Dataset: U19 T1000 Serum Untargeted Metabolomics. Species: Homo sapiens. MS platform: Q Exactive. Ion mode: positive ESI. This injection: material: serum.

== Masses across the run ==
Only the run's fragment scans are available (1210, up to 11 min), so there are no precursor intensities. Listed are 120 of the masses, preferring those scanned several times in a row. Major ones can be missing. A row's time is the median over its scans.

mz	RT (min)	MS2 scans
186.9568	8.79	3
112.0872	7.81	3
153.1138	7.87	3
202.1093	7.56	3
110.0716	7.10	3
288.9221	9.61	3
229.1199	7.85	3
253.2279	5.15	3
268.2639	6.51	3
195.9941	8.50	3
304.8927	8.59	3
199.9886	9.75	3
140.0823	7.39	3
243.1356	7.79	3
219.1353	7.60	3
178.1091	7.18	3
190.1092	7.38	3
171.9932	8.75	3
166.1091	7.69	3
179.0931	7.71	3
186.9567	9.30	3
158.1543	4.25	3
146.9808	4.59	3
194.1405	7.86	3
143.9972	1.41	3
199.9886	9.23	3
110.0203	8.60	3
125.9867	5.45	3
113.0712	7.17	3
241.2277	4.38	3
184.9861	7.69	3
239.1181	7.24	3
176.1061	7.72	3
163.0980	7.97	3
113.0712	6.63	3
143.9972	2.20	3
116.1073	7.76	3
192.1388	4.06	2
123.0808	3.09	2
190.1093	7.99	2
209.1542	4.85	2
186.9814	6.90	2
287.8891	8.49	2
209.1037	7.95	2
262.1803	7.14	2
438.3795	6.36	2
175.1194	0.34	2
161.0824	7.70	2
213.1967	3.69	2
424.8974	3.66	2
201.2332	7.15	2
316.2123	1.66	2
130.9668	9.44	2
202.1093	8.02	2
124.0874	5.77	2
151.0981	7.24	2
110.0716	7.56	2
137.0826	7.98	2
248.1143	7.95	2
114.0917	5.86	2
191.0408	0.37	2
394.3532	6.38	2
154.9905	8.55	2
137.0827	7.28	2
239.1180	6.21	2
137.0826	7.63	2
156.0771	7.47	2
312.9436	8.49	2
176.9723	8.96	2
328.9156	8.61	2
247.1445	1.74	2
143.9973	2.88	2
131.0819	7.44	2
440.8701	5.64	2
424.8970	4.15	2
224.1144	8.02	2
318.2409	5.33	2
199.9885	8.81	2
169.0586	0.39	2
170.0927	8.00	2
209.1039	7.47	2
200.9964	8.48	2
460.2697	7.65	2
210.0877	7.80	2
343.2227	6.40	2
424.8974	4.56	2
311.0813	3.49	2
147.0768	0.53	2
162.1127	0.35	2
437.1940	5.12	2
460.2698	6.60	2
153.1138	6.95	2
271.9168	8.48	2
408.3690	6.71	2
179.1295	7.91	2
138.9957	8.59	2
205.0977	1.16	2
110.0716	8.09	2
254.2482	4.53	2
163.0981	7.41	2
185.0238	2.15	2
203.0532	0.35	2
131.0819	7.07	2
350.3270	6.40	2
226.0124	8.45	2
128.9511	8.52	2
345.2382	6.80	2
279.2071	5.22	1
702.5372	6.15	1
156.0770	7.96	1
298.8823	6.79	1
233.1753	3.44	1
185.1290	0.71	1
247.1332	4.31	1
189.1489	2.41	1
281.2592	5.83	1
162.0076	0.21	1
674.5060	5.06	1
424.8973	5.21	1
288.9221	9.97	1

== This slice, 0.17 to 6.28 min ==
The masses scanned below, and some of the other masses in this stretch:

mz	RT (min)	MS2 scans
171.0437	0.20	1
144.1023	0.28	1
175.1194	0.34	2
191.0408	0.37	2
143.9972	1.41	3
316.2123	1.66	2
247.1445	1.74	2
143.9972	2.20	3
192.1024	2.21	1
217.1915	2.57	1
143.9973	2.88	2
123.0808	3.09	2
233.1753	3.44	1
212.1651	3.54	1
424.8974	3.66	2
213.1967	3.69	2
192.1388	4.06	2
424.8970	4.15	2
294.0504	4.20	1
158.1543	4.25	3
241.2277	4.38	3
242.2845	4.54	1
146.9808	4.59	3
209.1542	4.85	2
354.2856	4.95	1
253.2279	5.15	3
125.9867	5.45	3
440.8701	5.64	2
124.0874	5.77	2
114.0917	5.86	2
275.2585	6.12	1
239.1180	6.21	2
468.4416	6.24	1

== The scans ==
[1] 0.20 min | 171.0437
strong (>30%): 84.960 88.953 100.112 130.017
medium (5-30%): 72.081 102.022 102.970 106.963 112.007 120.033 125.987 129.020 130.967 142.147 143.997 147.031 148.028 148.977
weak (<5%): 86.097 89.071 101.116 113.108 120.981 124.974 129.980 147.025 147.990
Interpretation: No formula scored well. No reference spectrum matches.

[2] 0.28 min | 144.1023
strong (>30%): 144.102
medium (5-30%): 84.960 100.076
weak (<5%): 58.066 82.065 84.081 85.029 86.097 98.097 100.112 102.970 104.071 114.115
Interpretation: The ion is C7H14NO2+. (p = 0.99).
Fragment ions: 58.066 = C3H8N+; 82.065 = C5H8N+; 84.081 = C5H10N+; 85.029 = C4H5O2+; 86.097 = C5H12N+; 98.097 = C6H12N+; 100.076 = C5H10NO+; 100.112 = C6H14N+; 104.071 = C4H10NO2+; 144.102 = C7H14NO2+ (precursor)

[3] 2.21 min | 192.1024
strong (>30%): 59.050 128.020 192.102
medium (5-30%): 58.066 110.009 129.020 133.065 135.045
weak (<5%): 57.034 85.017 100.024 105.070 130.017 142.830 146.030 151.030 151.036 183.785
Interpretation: The ion is C11H14NO2+. Another ion of the same compound would help confirm this. (p = 0.97).
Fragment ions: 57.034 = C3H5O+; 58.066 = C3H8N+; 59.050 = C3H7O+; 105.070 = C8H9+; 133.065 = C9H9O+; 135.045 = C8H7O2+; 192.102 = C11H14NO2+ (precursor)

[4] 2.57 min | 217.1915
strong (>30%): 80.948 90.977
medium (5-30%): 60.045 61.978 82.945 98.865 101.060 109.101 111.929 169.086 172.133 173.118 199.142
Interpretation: Neutral losses: C2H7N to 172.133. By mass alone: 109.101 C8H13+, 101.060 C5H9O2+, 60.045 C2H6NO+. No formula scored well. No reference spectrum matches.

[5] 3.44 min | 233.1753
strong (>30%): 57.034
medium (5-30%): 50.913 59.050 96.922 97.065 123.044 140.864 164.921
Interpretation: The ion is C12H25O4+. (p = 0.99).
Fragment ions: 57.034 = C3H5O+; 59.050 = C3H7O+; 97.065 = C6H9O+

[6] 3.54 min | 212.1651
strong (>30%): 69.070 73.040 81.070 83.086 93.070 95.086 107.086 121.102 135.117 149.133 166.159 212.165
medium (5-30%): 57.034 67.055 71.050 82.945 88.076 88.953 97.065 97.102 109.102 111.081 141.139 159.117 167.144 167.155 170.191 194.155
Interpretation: The ion is C12H22NO2+. (p = 0.99).
Fragment ions: 57.034 = C3H5O+; 67.055 = C5H7+; 69.070 = C5H9+; 71.050 = C4H7O+; 81.070 = C6H9+; 83.086 = C6H11+; 88.076 = C4H10NO+; 93.070 = C7H9+; 95.086 = C7H11+; 97.065 = C6H9O+; 97.102 = C7H13+; 107.086 = C8H11+; 109.102 = C8H13+; 111.081 = C7H11O+; 121.102 = C9H13+; 135.117 = C10H15+; 149.133 = C11H17+; 159.117 = C12H15+; 166.159 = C11H20N+; 167.144 = C11H19O+; 194.155 = C12H20NO+; 212.165 = C12H22NO2+ (precursor)

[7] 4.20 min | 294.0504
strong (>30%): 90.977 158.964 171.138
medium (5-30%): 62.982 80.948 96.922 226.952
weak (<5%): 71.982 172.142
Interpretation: Likely inorganic or metal-containing ion. (p = 0.80)

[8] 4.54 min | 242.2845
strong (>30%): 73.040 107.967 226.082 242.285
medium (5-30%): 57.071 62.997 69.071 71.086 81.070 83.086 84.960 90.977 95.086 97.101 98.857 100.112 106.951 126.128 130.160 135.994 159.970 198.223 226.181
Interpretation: The ion is C16H36N+.

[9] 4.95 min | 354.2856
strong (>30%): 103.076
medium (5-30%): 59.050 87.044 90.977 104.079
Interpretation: C17H40NO6+; most likely C17H36O6 as [M+NH4]+. No structure assigned. (p = 0.93). Likely class: Organooxygen compounds.
Fragment ions: 59.050 = C3H7O+; 87.044 = C4H7O2+; 103.076 = C5H11O2+
Possible structures for C17H36O6 [M+NH4]+ (probability): CCCCOCCOCCOCOCCOCCOCCCC, p=0.42; other, p=0.58

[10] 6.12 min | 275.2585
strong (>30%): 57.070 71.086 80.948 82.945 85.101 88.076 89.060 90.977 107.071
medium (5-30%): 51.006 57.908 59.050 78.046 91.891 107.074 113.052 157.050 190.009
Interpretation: C16H35O3+; most likely C16H34O3 as [M+H]+. No structure assigned. (p = 0.96).
Fragment ions: 57.070 = C4H9+; 59.050 = C3H7O+; 71.086 = C5H11+; 85.101 = C6H13+; 107.071 = C4H11O3+
Possible structures for C16H34O3 [M+H]+ (probability): 2-(2-dodecoxyethoxy)ethanol, CCCCCCCCCCCCOCCOCCO, p=0.44; 6-(6-hydroxy-5,5-dimethylhexoxy)-2,2-dimethylhexan-1-ol, CC(C)(CO)CCCCOCCCCC(C)(C)CO, p=0.10; other, p=0.46

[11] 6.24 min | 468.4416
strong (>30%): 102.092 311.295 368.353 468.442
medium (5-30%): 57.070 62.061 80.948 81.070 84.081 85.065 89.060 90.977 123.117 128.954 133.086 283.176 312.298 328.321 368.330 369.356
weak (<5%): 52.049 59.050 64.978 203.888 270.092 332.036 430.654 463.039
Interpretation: C29H58NO3+; most likely C29H57NO3 as [M+H]+. No structure assigned. (p = 0.92).
Fragment ions: 57.070 = C4H9+; 59.050 = C3H7O+; 62.061 = C2H8NO+; 81.070 = C6H9+; 84.081 = C5H10N+; 85.065 = C5H9O+; 102.092 = C5H12NO+; 123.117 = C9H15+; 311.295 = C20H39O2+; 328.321 = C20H42NO2+; 368.353 = C23H46NO2+; 468.442 = C29H58NO3+ (precursor)
Possible structures for C29H57NO3 [M+H]+ (probability): CCCCCCCCCCCCCCCCCC(=O)OCCN1C(C)(C)CC(O)CC1(C)C, p=0.49; other, p=0.51

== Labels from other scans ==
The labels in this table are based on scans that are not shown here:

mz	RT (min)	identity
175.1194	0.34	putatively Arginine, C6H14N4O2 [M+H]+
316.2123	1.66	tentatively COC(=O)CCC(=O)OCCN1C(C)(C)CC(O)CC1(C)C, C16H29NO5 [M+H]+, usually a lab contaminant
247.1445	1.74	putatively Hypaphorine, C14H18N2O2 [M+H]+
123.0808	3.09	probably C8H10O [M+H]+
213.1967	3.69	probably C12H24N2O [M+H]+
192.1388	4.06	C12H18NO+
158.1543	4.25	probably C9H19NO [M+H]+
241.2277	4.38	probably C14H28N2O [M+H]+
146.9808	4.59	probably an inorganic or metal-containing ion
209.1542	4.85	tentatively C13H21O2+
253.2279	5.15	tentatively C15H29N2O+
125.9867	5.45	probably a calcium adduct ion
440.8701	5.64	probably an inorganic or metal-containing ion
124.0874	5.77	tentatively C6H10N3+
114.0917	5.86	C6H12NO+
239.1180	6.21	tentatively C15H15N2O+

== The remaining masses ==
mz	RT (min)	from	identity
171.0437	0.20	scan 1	unknown
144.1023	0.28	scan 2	C7H14NO2+
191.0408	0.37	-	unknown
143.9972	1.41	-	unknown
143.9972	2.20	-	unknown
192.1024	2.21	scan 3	probably C11H14NO2+
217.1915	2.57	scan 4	unknown
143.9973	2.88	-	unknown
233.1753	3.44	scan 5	C12H25O4+
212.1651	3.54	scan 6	C12H22NO2+
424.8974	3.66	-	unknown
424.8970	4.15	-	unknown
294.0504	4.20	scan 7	probably an inorganic or metal-containing ion
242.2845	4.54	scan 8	probably C16H36N+
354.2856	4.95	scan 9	probably C17H36O6 [M+NH4]+
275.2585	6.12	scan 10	probably C16H34O3 [M+H]+
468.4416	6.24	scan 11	probably C29H57NO3 [M+H]+